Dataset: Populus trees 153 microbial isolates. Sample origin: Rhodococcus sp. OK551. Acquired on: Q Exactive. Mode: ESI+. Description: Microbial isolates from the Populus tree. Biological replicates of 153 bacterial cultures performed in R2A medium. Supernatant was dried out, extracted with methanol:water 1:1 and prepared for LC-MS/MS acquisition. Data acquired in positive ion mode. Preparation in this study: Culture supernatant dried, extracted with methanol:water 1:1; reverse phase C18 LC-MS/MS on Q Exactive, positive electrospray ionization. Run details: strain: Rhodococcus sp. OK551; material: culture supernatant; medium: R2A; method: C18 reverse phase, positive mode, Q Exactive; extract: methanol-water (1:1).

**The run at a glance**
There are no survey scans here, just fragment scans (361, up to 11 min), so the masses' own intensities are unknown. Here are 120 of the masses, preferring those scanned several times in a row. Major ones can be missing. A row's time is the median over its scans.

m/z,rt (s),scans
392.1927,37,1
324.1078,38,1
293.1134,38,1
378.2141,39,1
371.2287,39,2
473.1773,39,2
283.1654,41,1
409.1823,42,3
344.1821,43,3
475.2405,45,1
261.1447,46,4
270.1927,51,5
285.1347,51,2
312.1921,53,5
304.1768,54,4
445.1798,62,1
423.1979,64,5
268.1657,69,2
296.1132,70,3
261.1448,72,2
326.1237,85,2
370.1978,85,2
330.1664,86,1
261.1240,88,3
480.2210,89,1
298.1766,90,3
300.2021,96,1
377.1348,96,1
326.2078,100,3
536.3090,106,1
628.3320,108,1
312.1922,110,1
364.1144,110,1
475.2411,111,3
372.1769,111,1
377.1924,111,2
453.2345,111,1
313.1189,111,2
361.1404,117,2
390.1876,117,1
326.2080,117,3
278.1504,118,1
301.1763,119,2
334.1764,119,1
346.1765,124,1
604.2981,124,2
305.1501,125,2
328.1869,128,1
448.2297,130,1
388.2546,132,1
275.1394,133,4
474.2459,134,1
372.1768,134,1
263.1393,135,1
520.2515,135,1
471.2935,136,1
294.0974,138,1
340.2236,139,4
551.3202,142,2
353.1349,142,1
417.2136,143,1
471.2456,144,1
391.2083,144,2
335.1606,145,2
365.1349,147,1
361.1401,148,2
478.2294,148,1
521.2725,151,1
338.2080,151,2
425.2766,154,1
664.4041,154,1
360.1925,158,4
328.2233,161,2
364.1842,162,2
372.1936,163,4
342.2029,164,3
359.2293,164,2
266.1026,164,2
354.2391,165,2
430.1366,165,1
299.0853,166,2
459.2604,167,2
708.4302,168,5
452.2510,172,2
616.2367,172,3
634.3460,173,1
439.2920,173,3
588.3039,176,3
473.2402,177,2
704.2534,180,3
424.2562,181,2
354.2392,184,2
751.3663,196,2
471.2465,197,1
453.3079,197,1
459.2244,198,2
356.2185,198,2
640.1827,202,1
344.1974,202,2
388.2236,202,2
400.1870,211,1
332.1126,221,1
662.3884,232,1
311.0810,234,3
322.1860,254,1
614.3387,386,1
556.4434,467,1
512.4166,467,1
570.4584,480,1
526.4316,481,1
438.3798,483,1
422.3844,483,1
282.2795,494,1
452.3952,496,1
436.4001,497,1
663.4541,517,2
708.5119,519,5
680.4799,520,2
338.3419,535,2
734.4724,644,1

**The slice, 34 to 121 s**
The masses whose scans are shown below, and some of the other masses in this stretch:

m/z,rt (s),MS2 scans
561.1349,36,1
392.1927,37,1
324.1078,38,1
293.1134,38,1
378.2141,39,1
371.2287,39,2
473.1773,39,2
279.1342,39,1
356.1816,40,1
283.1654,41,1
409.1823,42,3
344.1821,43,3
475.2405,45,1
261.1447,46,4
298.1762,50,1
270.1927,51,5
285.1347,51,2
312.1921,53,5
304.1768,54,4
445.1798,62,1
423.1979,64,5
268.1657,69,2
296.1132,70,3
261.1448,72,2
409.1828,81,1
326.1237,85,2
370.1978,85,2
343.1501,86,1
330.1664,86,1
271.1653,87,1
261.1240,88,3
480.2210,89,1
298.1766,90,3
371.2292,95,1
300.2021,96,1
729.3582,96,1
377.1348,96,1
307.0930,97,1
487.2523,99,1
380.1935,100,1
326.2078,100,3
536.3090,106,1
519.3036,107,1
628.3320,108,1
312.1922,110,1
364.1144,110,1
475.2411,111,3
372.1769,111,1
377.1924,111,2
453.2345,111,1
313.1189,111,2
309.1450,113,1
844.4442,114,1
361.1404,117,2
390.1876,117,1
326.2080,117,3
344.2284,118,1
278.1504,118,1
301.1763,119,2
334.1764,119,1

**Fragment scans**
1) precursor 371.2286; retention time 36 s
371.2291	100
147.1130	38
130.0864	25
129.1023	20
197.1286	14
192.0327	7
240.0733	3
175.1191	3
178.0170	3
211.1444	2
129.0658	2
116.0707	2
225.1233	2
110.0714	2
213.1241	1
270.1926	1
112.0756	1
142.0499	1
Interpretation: Likely formula C17H30N4O5 ([M+H]+, ion C17H31N4O5+). Confidence 0.95. Class: Polypeptides.
Possible structures for C17H30N4O5 [M+H]+ (probability):
- Pyroglutamylisoleucyllysine, CCC(C)C(NC(=O)C1CCC(=O)N1)C(=O)NC(CCCCN)C(=O)O 0.24
- PyroGlu-Leu-Lys, CC(C)CC(NC(=O)C1CCC(=O)N1)C(=O)NC(CCCCN)C(=O)O 0.18
- other 0.58
Peaks:
- m/z 371.2291 precursor
- m/z 225.1233 C11H17N2O3+
- m/z 211.1444 C11H19N2O2+
- m/z 197.1286 C10H17N2O2+
- m/z 175.1191 C6H15N4O2+
- m/z 147.1130 C6H15N2O2+
- m/z 130.0864 C6H12NO2+
- m/z 129.1023 C6H13N2O+
- m/z 129.0658 C5H9N2O2+
- m/z 116.0707 C5H10NO2+
- m/z 110.0714 C5H8N3+

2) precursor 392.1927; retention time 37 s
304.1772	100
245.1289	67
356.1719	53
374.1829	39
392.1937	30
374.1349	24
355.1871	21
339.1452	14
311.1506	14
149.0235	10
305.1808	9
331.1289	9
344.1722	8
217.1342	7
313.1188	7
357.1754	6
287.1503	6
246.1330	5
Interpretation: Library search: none. Formula: undetermined. Neutral losses: H2O to 374.1829, 2 H2O to 356.1719.

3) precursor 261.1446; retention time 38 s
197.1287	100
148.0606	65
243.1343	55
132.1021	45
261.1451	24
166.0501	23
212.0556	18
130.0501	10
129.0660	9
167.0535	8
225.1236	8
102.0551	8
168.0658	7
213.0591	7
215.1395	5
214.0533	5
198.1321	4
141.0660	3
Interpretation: Ion formula C11H21N2O5+; adduct and structure open. Confidence 1.00. Class: Carboxylic acids and derivatives. Possibly formed in the source.
Peaks:
- m/z 261.1451 precursor
- m/z 243.1343 C11H19N2O4+ loss of H2O
- m/z 225.1236 C11H17N2O3+ loss of 2 H2O
- m/z 215.1395 C10H19N2O3+ loss of CH2O2
- m/z 197.1287 C10H17N2O2+ loss of CH2O2 + H2O
- m/z 168.0658 C8H10NO3+
- m/z 166.0501 C8H8NO3+
- m/z 148.0606 C5H10NO4+
- m/z 132.1021 C6H14NO2+
- m/z 130.0501 C5H8NO3+
- m/z 129.0660 C5H9N2O2+
- m/z 102.0551 C4H8NO2+

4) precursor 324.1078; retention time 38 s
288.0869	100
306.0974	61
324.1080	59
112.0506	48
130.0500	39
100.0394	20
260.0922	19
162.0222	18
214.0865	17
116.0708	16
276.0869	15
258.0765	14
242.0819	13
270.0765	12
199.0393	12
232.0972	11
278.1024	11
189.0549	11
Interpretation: Likely formula C15H17NO7 ([M+H]+, ion C15H18NO7+). Confidence 0.71.
Peaks:
- m/z 324.1080 precursor
- m/z 306.0974 C15H16NO6+ loss of H2O
- m/z 288.0869 C15H14NO5+ loss of 2 H2O
- m/z 278.1024 C14H16NO5+ loss of CH2O2
- m/z 276.0869 C14H14NO5+ loss of CH4O2
- m/z 270.0765 C15H12NO4+ loss of 3 H2O
- m/z 260.0922 C14H14NO4+ loss of CH2O2 + H2O
- m/z 258.0765 C14H12NO4+
- m/z 242.0819 C14H12NO3+
- m/z 232.0972 C13H14NO3+ loss of C2H4O4
- m/z 214.0865 C13H12NO2+
- m/z 199.0393 C12H7O3+
- m/z 189.0549 C11H9O3+
- m/z 130.0500 C5H8NO3+
- m/z 116.0708 C5H10NO2+
- m/z 100.0394 C4H6NO2+

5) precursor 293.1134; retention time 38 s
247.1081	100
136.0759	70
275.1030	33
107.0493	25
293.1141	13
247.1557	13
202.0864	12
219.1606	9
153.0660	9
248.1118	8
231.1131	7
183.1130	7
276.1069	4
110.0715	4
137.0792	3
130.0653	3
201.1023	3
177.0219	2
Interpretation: Likely formula C14H16N2O5 ([M+H]+, ion C14H17N2O5+). Confidence 0.98. Class: Carboxylic acids and derivatives.
Possible structures for C14H16N2O5 [M+H]+ (probability):
- O=C(O)CCC1NC(=O)C(Cc2ccc(O)cc2)NC1=O (in silico) 0.17
- other 0.83
Peaks:
- m/z 293.1141 precursor
- m/z 275.1030 C14H15N2O4+ loss of H2O
- m/z 247.1081 C13H15N2O3+ loss of CH2O2
- m/z 231.1131 C13H15N2O2+ loss of CH2O3
- m/z 202.0864 C12H12NO2+ loss of C2H5NO3
- m/z 153.0660 C7H9N2O2+
- m/z 136.0759 C8H10NO+
- m/z 107.0493 C7H7O+

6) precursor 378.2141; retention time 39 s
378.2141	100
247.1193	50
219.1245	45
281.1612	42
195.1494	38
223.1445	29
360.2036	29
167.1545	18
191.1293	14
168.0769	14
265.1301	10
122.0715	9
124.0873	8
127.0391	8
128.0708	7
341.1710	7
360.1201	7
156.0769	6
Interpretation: Ion formula probably C18H28N5O4+. Confidence 0.89.
Peaks:
- m/z 378.2141 precursor
- m/z 360.2036 C18H26N5O3+ loss of H2O
- m/z 281.1612 C13H21N4O3+ loss of C5H7NO
- m/z 265.1301 C12H17N4O3+
- m/z 247.1193 C12H15N4O2+
- m/z 223.1445 C12H19N2O2+
- m/z 219.1245 C11H15N4O+
- m/z 195.1494 C11H19N2O+
- m/z 191.1293 C10H15N4+
- m/z 168.0769 C7H10N3O2+
- m/z 167.1545 C10H19N2+
- m/z 156.0769 C6H10N3O2+
- m/z 128.0708 C6H10NO2+
- m/z 127.0391 C6H7O3+
- m/z 124.0873 C6H10N3+
- m/z 122.0715 C6H8N3+

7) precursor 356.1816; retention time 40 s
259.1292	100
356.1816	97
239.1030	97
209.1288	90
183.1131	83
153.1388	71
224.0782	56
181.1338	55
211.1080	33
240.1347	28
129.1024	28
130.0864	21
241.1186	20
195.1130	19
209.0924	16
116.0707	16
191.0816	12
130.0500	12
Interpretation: Likely formula C16H25N3O6 ([M+H]+, ion C16H26N3O6+). Confidence 0.96.
Peaks:
- m/z 356.1816 precursor
- m/z 259.1292 C11H19N2O5+ loss of C5H7NO
- m/z 241.1186 C11H17N2O4+
- m/z 240.1347 C11H18N3O3+
- m/z 239.1030 C11H15N2O4+
- m/z 211.1080 C10H15N2O3+
- m/z 209.1288 C11H17N2O2+
- m/z 209.0924 C10H13N2O3+
- m/z 195.1130 C10H15N2O2+
- m/z 191.0816 C10H11N2O2+
- m/z 183.1131 C9H15N2O2+
- m/z 181.1338 C10H17N2O+
- m/z 153.1388 C9H17N2+
- m/z 130.0864 C6H12NO2+
- m/z 130.0500 C5H8NO3+
- m/z 129.1024 C6H13N2O+
- m/z 116.0707 C5H10NO2+

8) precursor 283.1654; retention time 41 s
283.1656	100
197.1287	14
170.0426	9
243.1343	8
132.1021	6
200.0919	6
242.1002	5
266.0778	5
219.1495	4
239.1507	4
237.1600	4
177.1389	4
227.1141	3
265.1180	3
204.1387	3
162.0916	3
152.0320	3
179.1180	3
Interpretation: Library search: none. Formula: undetermined. Neutral losses: CH2O2 to 237.1600, CH2O2 + H2O to 219.1495. Fragments with one fitting formula: 132.1021 C6H14NO2+.

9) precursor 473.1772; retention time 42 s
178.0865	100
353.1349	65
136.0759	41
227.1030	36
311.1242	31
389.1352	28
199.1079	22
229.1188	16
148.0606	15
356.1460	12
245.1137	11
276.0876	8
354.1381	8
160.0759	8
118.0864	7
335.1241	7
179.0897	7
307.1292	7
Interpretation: Likely formula C20H28N2O11 ([M+H]+, ion C20H29N2O11+). Confidence 0.95. Class: Carboxylic acids and derivatives.
Peaks:
- m/z 389.1352 C19H21N2O7+
- m/z 356.1460 C17H24O8+•
- m/z 353.1349 C16H21N2O7+
- m/z 335.1241 C16H19N2O6+
- m/z 311.1242 C14H19N2O6+
- m/z 307.1292 C15H19N2O5+
- m/z 276.0876 C14H14NO5+
- m/z 245.1137 C10H17N2O5+
- m/z 229.1188 C10H17N2O4+
- m/z 227.1030 C10H15N2O4+
- m/z 199.1079 C9H15N2O3+
- m/z 178.0865 C10H12NO2+
- m/z 160.0759 C10H10NO+
- m/z 148.0606 C5H10NO4+
- m/z 136.0759 C8H10NO+
- m/z 118.0864 C5H12NO2+

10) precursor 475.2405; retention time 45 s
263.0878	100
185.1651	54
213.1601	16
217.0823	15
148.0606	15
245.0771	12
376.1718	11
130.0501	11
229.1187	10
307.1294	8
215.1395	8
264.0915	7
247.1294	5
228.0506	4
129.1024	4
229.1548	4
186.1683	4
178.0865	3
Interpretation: Likely formula C20H34N4O9 ([M+H]+, ion C20H35N4O9+). Confidence 0.99. Class: Polypeptides.
Peaks:
- m/z 376.1718 C15H26N3O8+ loss of C5H9NO
- m/z 263.0878 C9H15N2O7+
- m/z 247.1294 C10H19N2O5+
- m/z 245.0771 C9H13N2O6+
- m/z 229.1187 C10H17N2O4+
- m/z 228.0506 C9H10NO6+
- m/z 217.0823 C8H13N2O5+
- m/z 215.1395 C10H19N2O3+
- m/z 213.1601 C11H21N2O2+
- m/z 185.1651 C10H21N2O+
- m/z 148.0606 C5H10NO4+
- m/z 130.0501 C5H8NO3+

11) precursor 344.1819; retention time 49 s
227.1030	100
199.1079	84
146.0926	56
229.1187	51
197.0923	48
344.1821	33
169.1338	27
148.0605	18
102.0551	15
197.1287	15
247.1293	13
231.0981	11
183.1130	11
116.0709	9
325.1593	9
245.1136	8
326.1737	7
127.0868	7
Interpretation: Likely formula C15H25N3O6 ([M+H]+, ion C15H26N3O6+). Confidence 0.98. Class: Carboxylic acids and derivatives.
Possible structures for C15H25N3O6 [M+H]+ (probability):
- Pro-Glu-Val, CC(C)C(NC(=O)C(CCC(=O)O)NC(=O)C1CCCN1)C(=O)O 0.43
- other 0.57
Peaks:
- m/z 344.1821 precursor
- m/z 247.1293 C10H19N2O5+ loss of C5H7NO
- m/z 245.1136 C10H17N2O5+ loss of C5H9NO
- m/z 231.0981 C9H15N2O5+
- m/z 229.1187 C10H17N2O4+
- m/z 227.1030 C10H15N2O4+
- m/z 199.1079 C9H15N2O3+
- m/z 197.1287 C10H17N2O2+
- m/z 197.0923 C9H13N2O3+
- m/z 183.1130 C9H15N2O2+
- m/z 169.1338 C9H17N2O+
- m/z 148.0605 C5H10NO4+
- m/z 146.0926 C5H12N3O2+
- m/z 127.0868 C6H11N2O+
- m/z 116.0709 C5H10NO2+
- m/z 102.0551 C4H8NO2+

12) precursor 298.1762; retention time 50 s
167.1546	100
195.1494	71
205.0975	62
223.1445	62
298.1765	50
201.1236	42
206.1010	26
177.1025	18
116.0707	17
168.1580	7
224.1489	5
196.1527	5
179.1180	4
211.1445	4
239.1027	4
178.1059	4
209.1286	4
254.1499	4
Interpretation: Ion formula probably C14H24N3O4+. Confidence 0.52.
Peaks:
- m/z 298.1765 precursor
- m/z 223.1445 C12H19N2O2+ loss of C2H5NO2
- m/z 211.1445 C11H19N2O2+ loss of C3H5NO2
- m/z 205.0975 C11H13N2O2+
- m/z 201.1236 C9H17N2O3+ loss of C5H7NO
- m/z 195.1494 C11H19N2O+
- m/z 179.1180 C10H15N2O+
- m/z 177.1025 C10H13N2O+
- m/z 167.1546 C10H19N2+
- m/z 116.0707 C5H10NO2+

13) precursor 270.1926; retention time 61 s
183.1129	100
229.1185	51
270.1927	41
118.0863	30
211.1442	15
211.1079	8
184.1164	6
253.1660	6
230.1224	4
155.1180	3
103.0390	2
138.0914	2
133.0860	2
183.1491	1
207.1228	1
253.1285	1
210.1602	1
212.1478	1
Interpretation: Likely formula C12H23N5O2 ([M+H]+, ion C12H24N5O2+). Confidence 0.95. Class: Carboxylic acids and derivatives.
Possible structures for C12H23N5O2 [M+H]+ (probability):
- cyclo(L-Leu-Arg), CC(C)CC1NC(=O)C(CCCNC(=N)N)NC1=O 0.50
- CCC(C)C1NC(=O)C(CCCNC(=N)N)NC1=O (in silico) 0.06
- other 0.44
Peaks:
- m/z 270.1927 precursor
- m/z 253.1660 C12H21N4O2+ loss of NH3
- m/z 211.1442 C11H19N2O2+ loss of CH5N3
- m/z 183.1129 C9H15N2O2+ loss of C3H9N3
- m/z 118.0863 C5H12NO2+

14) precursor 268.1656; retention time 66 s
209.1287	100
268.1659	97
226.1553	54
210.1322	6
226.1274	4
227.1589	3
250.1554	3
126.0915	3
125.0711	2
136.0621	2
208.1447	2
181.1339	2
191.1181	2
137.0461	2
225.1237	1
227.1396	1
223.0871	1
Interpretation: Ion formula C13H22N3O3+; adduct and structure open. Confidence 1.00. Class: Carboxylic acids and derivatives.
Peaks:
- m/z 268.1659 precursor
- m/z 226.1553 C11H20N3O2+ loss of C2H2O
- m/z 209.1287 C11H17N2O2+ loss of C2H5NO

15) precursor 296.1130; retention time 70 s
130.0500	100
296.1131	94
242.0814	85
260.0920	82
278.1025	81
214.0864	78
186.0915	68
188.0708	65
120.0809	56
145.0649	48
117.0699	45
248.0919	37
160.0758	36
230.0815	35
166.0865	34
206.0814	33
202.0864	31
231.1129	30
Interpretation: Ion formula C14H18NO6+; adduct and structure open. Confidence 0.99.
Peaks:
- m/z 296.1131 precursor
- m/z 278.1025 C14H16NO5+ loss of H2O
- m/z 260.0920 C14H14NO4+ loss of 2 H2O
- m/z 248.0919 C13H14NO4+ loss of CH4O2
- m/z 242.0814 C14H12NO3+ loss of 3 H2O
- m/z 230.0815 C13H12NO3+
- m/z 214.0864 C13H12NO2+
- m/z 206.0814 C11H12NO3+ loss of C3H6O3
- m/z 202.0864 C12H12NO2+ loss of C2H6O4
- m/z 188.0708 C11H10NO2+
- m/z 186.0915 C12H12NO+
- m/z 166.0865 C9H12NO2+
- m/z 160.0758 C10H10NO+
- m/z 145.0649 C10H9O+
- m/z 130.0500 C5H8NO3+
- m/z 120.0809 C8H10N+
- m/z 117.0699 C9H9+

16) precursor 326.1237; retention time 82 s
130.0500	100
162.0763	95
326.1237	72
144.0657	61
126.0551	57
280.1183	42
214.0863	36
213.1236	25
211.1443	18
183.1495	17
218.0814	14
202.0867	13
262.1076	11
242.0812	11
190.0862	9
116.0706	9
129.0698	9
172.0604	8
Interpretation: Likely formula C15H19NO7 ([M+H]+, ion C15H20NO7+). Confidence 0.85.
Peaks:
- m/z 326.1237 precursor
- m/z 280.1183 C14H18NO5+ loss of CH2O2
- m/z 262.1076 C14H16NO4+ loss of CH2O2 + H2O
- m/z 242.0812 C14H12NO3+
- m/z 218.0814 C12H12NO3+
- m/z 214.0863 C13H12NO2+
- m/z 202.0867 C12H12NO2+
- m/z 190.0862 C11H12NO2+
- m/z 172.0604 C7H10NO4+
- m/z 162.0763 C6H12NO4+
- m/z 144.0657 C6H10NO3+
- m/z 130.0500 C5H8NO3+
- m/z 129.0698 C10H9+
- m/z 126.0551 C6H8NO2+
- m/z 116.0706 C5H10NO2+

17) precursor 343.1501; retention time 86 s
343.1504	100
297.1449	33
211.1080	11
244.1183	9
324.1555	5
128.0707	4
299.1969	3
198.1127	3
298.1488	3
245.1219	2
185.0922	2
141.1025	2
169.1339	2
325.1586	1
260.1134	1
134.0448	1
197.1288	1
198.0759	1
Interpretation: Ion formula probably C15H23N2O7+. Confidence 0.81.
Peaks:
- m/z 343.1504 precursor
- m/z 297.1449 C14H21N2O5+ loss of CH2O2
- m/z 260.1134 C11H18NO6+ loss of C4H5NO
- m/z 244.1183 C11H18NO5+ loss of C4H5NO2
- m/z 211.1080 C10H15N2O3+
- m/z 198.1127 C10H16NO3+
- m/z 185.0922 C8H13N2O3+
- m/z 169.1339 C9H17N2O+
- m/z 141.1025 C7H13N2O+
- m/z 128.0707 C6H10NO2+

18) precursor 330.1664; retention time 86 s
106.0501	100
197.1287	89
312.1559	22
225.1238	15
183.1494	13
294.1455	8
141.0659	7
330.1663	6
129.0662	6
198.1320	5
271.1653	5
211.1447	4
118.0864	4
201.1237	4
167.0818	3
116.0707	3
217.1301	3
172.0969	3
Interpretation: Likely formula C14H23N3O6 ([M+H]+, ion C14H24N3O6+). Confidence 0.86.
Peaks:
- m/z 330.1663 precursor
- m/z 312.1559 C14H22N3O5+ loss of H2O
- m/z 294.1455 C14H20N3O4+ loss of 2 H2O
- m/z 271.1653 C13H23N2O4+ loss of CHNO2
- m/z 225.1238 C11H17N2O3+
- m/z 211.1447 C11H19N2O2+
- m/z 197.1287 C10H17N2O2+
- m/z 183.1494 C10H19N2O+
- m/z 141.0659 C6H9N2O2+
- m/z 129.0662 C5H9N2O2+
- m/z 118.0864 C5H12NO2+
- m/z 106.0501 C3H8NO3+

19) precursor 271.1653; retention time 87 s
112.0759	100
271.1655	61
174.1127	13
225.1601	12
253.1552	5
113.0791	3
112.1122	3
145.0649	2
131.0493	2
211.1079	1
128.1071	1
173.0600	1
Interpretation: Likely formula C13H22N2O4 ([M+H]+, ion C13H23N2O4+). Confidence 0.98. Class: Carboxylic acids and derivatives.
Peaks:
- m/z 271.1655 precursor
- m/z 253.1552 C13H21N2O3+ loss of H2O
- m/z 225.1601 C12H21N2O2+ loss of CH2O2
- m/z 174.1127 C8H16NO3+ loss of C5H7NO
- m/z 112.0759 C6H10NO+

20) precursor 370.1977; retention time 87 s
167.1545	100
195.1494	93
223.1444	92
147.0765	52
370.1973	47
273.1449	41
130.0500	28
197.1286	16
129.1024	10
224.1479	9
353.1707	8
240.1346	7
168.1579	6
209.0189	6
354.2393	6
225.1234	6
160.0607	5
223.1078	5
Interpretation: Likely formula C17H27N3O6 ([M+H]+, ion C17H28N3O6+). Confidence 0.88.
Peaks:
- m/z 370.1973 precursor
- m/z 353.1707 C17H25N2O6+ loss of NH3
- m/z 273.1449 C12H21N2O5+ loss of C5H7NO
- m/z 240.1346 C11H18N3O3+
- m/z 225.1234 C11H17N2O3+
- m/z 223.1444 C12H19N2O2+
- m/z 223.1078 C11H15N2O3+
- m/z 197.1286 C10H17N2O2+
- m/z 195.1494 C11H19N2O+
- m/z 167.1545 C10H19N2+
- m/z 160.0607 C6H10NO4+
- m/z 147.0765 C5H11N2O3+
- m/z 130.0500 C5H8NO3+
- m/z 129.1024 C6H13N2O+

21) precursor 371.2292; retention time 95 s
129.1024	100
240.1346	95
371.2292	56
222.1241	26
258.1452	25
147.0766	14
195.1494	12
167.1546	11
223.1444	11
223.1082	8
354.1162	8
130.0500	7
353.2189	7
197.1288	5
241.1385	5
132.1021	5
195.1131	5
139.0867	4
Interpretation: Ion formula C17H31N4O5+; adduct and structure open. Confidence 1.00.
Peaks:
- m/z 371.2292 precursor
- m/z 353.2189 C17H29N4O4+ loss of H2O
- m/z 258.1452 C11H20N3O4+
- m/z 240.1346 C11H18N3O3+
- m/z 223.1444 C12H19N2O2+
- m/z 223.1082 C11H15N2O3+
- m/z 222.1241 C11H16N3O2+
- m/z 197.1288 C10H17N2O2+
- m/z 195.1494 C11H19N2O+
- m/z 195.1131 C10H15N2O2+
- m/z 167.1546 C10H19N2+
- m/z 147.0766 C5H11N2O3+
- m/z 139.0867 C7H11N2O+
- m/z 132.1021 C6H14NO2+
- m/z 130.0500 C5H8NO3+
- m/z 129.1024 C6H13N2O+

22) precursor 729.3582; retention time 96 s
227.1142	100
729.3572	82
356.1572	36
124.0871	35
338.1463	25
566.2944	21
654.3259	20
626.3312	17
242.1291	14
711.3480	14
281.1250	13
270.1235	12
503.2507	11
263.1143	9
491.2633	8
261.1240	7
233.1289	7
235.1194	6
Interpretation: Likely formula C34H48N8O10 ([M+H]+, ion C34H49N8O10+). Confidence 0.98. Class: Polypeptides.
Peaks:
- m/z 729.3572 precursor
- m/z 711.3480 C34H47N8O9+ loss of H2O
- m/z 654.3259 C32H44N7O8+ loss of C2H5NO2
- m/z 626.3312 C31H44N7O7+
- m/z 356.1572 C14H22N5O6+
- m/z 338.1463 C14H20N5O5+
- m/z 270.1235 C15H16N3O2+
- m/z 263.1143 C12H15N4O3+
- m/z 261.1240 C14H17N2O3+
- m/z 242.1291 C14H16N3O+
- m/z 235.1194 C11H15N4O2+
- m/z 233.1289 C13H17N2O2+
- m/z 227.1142 C9H15N4O3+
- m/z 124.0871 C6H10N3+

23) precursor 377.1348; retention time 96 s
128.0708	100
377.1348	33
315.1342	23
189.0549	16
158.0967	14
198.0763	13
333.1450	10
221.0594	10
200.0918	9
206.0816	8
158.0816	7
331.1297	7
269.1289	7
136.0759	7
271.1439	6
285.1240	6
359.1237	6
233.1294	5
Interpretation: Likely formula C18H20N2O7 ([M+H]+, ion C18H21N2O7+). Confidence 0.75.
Peaks:
- m/z 377.1348 precursor
- m/z 359.1237 C18H19N2O6+ loss of H2O
- m/z 333.1450 C17H21N2O5+ loss of CO2
- m/z 331.1297 C17H19N2O5+ loss of CH2O2
- m/z 315.1342 C17H19N2O4+ loss of CH2O3
- m/z 285.1240 C16H17N2O3+ loss of C2H4O4
- m/z 271.1439 C16H19N2O2+
- m/z 269.1289 C16H17N2O2+
- m/z 233.1294 C13H17N2O2+
- m/z 221.0594 C15H9O2+
- m/z 206.0816 C11H12NO3+
- m/z 200.0918 C9H14NO4+
- m/z 198.0763 C9H12NO4+
- m/z 189.0549 C11H9O3+
- m/z 158.0967 C11H12N+
- m/z 158.0816 C7H12NO3+
- m/z 136.0759 C8H10NO+
- m/z 128.0708 C6H10NO2+

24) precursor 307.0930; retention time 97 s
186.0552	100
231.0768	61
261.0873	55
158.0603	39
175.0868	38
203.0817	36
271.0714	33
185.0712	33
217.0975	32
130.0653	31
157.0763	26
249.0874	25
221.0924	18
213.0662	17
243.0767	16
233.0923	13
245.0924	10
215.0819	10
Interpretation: Likely formula C14H14N2O6 ([M+H]+, ion C14H15N2O6+). Confidence 0.92.
Peaks:
- m/z 271.0714 C14H11N2O4+ loss of 2 H2O
- m/z 261.0873 C13H13N2O4+ loss of CH2O2
- m/z 249.0874 C12H13N2O4+ loss of C2H2O2
- m/z 245.0924 C13H13N2O3+ loss of CH2O3
- m/z 243.0767 C13H11N2O3+ loss of CH2O2 + H2O
- m/z 233.0923 C12H13N2O3+ loss of C2H2O3
- m/z 231.0768 C12H11N2O3+ loss of C2H4O3
- m/z 221.0924 C11H13N2O3+ loss of C3H2O3
- m/z 217.0975 C12H13N2O2+ loss of C2H2O4
- m/z 215.0819 C12H11N2O2+ loss of C2H4O4
- m/z 213.0662 C12H9N2O2+ loss of C2H6O4
- m/z 203.0817 C11H11N2O2+
- m/z 186.0552 C11H8NO2+
- m/z 185.0712 C11H9N2O+
- m/z 175.0868 C10H11N2O+
- m/z 158.0603 C10H8NO+
- m/z 157.0763 C10H9N2+
- m/z 130.0653 C9H8N+

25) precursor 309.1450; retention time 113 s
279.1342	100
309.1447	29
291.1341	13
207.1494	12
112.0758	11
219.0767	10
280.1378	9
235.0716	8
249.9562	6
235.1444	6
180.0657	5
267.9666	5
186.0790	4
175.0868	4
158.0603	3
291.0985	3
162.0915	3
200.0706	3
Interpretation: Ion formula probably C15H21N2O5+. Confidence 0.66.
Peaks:
- m/z 309.1447 precursor
- m/z 291.1341 C15H19N2O4+ loss of H2O
- m/z 279.1342 C14H19N2O4+ loss of CH2O
- m/z 235.1444 C13H19N2O2+ loss of C2H2O3
- m/z 235.0716 C11H11N2O4+ loss of C4H10O
- m/z 219.0767 C11H11N2O3+ loss of C4H10O2
- m/z 207.1494 C12H19N2O+
- m/z 180.0657 C9H10NO3+
- m/z 175.0868 C10H11N2O+
- m/z 112.0758 C6H10NO+

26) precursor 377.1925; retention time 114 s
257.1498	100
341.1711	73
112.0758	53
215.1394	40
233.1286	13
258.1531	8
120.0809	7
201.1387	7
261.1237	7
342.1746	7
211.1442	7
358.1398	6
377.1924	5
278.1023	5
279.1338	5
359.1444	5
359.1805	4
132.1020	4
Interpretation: Likely formula C16H28N2O8 ([M+H]+, ion C16H29N2O8+). Confidence 0.75.
Peaks:
- m/z 377.1924 precursor
- m/z 359.1805 C16H27N2O7+ loss of H2O
- m/z 341.1711 C16H25N2O6+ loss of 2 H2O
- m/z 279.1338 C14H19N2O4+
- m/z 278.1023 C14H16NO5+
- m/z 261.1237 C14H17N2O3+
- m/z 257.1498 C12H21N2O4+
- m/z 233.1286 C13H17N2O2+
- m/z 215.1394 C10H19N2O3+
- m/z 211.1442 C11H19N2O2+
- m/z 201.1387 C13H17N2+
- m/z 132.1020 C6H14NO2+
- m/z 120.0809 C8H10N+
- m/z 112.0758 C6H10NO+

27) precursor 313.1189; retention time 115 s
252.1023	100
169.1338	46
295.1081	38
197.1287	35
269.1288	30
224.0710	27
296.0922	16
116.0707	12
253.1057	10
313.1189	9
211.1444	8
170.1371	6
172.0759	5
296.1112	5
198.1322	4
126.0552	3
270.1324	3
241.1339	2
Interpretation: Formula C17H16N2O4 ([M+H]+), rings plus double bonds: 11. No structure assigned.
Peaks:
- m/z 313.1189 precursor
- m/z 296.0922 C17H14NO4+ loss of NH3
- m/z 295.1081 C17H15N2O3+ loss of H2O
- m/z 269.1288 C16H17N2O2+ loss of CO2
- m/z 252.1023 C16H14NO2+ loss of CH3NO2
- m/z 224.0710 C14H10NO2+ loss of C3H7NO2
- m/z 172.0759 C11H10NO+
- m/z 116.0707 C5H10NO2+

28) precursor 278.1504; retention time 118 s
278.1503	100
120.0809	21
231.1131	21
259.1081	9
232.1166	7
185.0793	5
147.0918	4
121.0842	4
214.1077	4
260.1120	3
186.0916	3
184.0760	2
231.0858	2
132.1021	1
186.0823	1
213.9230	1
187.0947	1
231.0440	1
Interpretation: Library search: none. Ranked ion formulas (unconfirmed): C14H20N3O3+, score 0.16. Fragments with one fitting formula: 147.0918 C9H11N2+, 120.0809 C8H10N+. Commonly read as 120.0809 (phenylalanine immonium), though other structures fit.

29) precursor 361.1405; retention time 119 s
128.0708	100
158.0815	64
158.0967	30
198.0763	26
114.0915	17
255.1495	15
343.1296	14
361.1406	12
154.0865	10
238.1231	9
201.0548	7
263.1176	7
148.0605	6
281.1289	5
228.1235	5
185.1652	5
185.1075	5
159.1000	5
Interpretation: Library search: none. Ranked ion formulas (unconfirmed): C18H21N2O6+, score 0.72. If right, neutral C18H20N2O6, [M+H]+. If C18H21N2O6+: assigned product ions: 343.1296 C18H19N2O5+, 281.1289 C17H17N2O2+, 263.1176 C17H15N2O+, 255.1495 C16H19N2O+, 238.1231 C16H16NO+, 201.0548 C12H9O3+, 198.0763 C9H12NO4+, 185.1075 C12H13N2+, 158.0967 C11H12N+, 158.0815 C7H12NO3+, 154.0865 C8H12NO2+, 148.0605 C5H10NO4+, 128.0708 C6H10NO2+, 114.0915 C6H12NO+. Neutral losses: H2O to 343.1296.

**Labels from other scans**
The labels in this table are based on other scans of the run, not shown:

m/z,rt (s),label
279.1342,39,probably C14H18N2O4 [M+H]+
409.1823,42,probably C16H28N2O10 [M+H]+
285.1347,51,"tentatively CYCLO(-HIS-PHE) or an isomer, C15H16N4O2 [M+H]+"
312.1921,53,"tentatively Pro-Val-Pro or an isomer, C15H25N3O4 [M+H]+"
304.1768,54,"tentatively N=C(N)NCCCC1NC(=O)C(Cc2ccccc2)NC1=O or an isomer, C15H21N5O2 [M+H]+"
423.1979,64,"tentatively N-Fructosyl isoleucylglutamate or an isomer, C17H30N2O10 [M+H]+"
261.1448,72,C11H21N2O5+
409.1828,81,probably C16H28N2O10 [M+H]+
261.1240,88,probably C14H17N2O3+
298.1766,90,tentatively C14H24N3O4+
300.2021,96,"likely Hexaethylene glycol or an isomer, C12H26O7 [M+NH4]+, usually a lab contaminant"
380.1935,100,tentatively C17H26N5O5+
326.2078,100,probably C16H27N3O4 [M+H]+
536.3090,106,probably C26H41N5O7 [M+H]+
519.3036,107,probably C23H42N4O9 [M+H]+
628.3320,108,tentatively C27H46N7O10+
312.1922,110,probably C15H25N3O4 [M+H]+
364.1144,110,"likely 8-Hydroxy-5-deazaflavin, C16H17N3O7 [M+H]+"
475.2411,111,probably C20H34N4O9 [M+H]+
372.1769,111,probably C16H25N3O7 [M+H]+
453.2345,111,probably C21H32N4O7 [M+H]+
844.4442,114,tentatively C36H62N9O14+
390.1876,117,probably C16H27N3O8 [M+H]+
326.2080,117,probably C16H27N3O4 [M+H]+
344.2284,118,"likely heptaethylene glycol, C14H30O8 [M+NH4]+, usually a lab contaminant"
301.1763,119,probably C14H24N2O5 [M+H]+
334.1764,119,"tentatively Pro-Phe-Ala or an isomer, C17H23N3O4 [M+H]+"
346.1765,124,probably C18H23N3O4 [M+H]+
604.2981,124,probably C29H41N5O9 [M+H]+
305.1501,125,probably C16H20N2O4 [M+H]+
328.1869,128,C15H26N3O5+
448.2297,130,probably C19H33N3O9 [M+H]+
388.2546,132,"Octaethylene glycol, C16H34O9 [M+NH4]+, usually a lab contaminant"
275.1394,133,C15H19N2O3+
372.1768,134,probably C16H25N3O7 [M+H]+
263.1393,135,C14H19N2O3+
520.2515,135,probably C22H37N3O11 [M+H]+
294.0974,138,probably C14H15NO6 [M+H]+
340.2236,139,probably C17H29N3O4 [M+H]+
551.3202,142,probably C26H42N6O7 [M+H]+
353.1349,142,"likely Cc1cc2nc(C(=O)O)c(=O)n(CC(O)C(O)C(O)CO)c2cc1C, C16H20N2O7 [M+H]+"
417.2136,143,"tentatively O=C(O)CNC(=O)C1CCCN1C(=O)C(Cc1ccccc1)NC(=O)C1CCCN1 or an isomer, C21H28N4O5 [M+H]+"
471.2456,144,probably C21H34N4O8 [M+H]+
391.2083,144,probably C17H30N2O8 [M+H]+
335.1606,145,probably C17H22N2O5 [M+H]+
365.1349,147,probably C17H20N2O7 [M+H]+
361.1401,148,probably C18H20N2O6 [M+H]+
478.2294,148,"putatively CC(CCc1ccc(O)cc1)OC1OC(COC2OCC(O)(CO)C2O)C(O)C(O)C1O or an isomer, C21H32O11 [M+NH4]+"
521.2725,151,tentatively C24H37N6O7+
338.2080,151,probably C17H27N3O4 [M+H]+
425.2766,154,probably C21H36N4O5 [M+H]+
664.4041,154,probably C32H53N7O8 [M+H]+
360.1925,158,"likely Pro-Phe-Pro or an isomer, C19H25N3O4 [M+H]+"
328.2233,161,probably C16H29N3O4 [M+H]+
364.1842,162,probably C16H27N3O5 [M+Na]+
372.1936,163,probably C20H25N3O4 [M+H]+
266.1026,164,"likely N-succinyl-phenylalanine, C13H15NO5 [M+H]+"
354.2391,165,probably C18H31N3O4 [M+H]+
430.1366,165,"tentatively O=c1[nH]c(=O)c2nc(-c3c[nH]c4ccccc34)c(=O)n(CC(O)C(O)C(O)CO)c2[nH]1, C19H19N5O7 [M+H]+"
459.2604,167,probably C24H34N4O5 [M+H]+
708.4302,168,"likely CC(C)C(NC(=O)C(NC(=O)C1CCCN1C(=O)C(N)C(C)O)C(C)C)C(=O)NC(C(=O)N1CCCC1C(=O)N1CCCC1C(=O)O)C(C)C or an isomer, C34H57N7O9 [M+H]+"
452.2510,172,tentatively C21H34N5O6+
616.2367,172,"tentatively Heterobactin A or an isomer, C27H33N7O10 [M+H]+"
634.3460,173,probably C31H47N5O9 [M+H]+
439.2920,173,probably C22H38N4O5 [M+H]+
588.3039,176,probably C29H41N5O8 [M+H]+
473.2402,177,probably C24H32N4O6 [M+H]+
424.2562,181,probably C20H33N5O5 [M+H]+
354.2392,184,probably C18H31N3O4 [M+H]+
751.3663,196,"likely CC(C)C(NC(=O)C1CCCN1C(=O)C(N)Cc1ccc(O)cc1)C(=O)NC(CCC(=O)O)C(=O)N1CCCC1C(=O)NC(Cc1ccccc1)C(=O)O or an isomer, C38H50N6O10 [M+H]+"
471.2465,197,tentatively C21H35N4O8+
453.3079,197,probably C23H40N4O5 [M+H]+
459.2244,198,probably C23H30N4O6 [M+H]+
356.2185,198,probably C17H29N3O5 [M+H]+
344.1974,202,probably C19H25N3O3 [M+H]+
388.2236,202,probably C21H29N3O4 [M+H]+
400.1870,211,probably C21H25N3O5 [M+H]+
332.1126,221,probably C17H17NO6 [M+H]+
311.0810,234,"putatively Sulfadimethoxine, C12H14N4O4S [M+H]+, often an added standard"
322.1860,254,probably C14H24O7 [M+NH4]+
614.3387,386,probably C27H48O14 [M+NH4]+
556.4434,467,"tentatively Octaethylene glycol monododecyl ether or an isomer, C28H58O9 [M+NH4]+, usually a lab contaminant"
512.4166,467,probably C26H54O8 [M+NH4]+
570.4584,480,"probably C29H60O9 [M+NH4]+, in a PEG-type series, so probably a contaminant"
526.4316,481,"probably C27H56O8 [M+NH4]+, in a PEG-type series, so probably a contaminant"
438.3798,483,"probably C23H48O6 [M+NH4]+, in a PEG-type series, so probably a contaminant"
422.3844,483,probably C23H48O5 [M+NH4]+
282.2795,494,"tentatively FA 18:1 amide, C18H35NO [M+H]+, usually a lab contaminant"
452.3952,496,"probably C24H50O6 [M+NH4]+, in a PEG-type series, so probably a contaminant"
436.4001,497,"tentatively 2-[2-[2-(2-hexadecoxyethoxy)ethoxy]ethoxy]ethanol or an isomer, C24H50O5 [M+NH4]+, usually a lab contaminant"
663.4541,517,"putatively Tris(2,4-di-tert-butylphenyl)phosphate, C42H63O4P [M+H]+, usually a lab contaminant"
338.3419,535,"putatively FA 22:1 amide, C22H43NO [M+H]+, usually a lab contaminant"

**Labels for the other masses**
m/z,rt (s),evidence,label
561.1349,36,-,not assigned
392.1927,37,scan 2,not assigned
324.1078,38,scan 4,probably C15H17NO7 [M+H]+
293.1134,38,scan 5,probably C14H16N2O5 [M+H]+
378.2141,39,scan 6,tentatively C18H28N5O4+
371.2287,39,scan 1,probably C17H30N4O5 [M+H]+
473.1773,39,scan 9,probably C20H28N2O11 [M+H]+
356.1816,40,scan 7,probably C16H25N3O6 [M+H]+
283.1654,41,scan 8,not assigned
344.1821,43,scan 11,probably C15H25N3O6 [M+H]+
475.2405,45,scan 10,probably C20H34N4O9 [M+H]+
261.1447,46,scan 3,C11H21N2O5+
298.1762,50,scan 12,tentatively C14H24N3O4+
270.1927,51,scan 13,probably C12H23N5O2 [M+H]+
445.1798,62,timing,probably [M+Na]+ of the molecule that gives 423.1979 (tentatively N-Fructosyl isoleucylglutamate or an isomer)
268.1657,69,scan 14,C13H22N3O3+
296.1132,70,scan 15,C14H18NO6+
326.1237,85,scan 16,probably C15H19NO7 [M+H]+
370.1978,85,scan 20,probably C17H27N3O6 [M+H]+
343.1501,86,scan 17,tentatively C15H23N2O7+
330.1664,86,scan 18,probably C14H23N3O6 [M+H]+
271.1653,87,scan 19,probably C13H22N2O4 [M+H]+
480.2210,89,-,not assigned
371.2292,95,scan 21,C17H31N4O5+
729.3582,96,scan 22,probably C34H48N8O10 [M+H]+
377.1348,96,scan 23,probably C18H20N2O7 [M+H]+
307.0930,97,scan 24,probably C14H14N2O6 [M+H]+
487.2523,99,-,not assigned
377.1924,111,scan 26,probably C16H28N2O8 [M+H]+
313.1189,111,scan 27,probably C17H16N2O4 [M+H]+
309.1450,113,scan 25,tentatively C15H21N2O5+
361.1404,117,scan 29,not assigned
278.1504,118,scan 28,not assigned
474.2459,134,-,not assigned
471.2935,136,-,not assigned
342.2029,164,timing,probably [M+H]+ of the molecule that gives 364.1842 (C16H27N3O5)
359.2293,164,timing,probably [M+NH4]+ of the molecule that gives 364.1842 (C16H27N3O5)
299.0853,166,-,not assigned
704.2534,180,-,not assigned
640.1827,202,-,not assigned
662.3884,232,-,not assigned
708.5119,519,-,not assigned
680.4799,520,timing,"probably [M+NH4]+ of the molecule that gives 663.4541 (putatively Tris(2,4-di-tert-butylphenyl)phosphate), usually a lab contaminant"
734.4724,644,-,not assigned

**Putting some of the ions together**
- At 64 s, 2 masses probably come from one molecule, tentatively N-Fructosyl isoleucylglutamate or an isomer (C17H30N2O10): 423.1979 [M+H]+ and 445.1798 [M+Na]+.
- At 162 s, 3 masses probably come from one molecule, C16H27N3O5: 364.1842 [M+Na]+, 342.2029 [M+H]+ and 359.2293 [M+NH4]+.
- At 517 s, 2 masses probably come from one molecule, putatively Tris(2,4-di-tert-butylphenyl)phosphate (C42H63O4P), usually a lab contaminant: 663.4541 [M+H]+ and 680.4799 [M+NH4]+.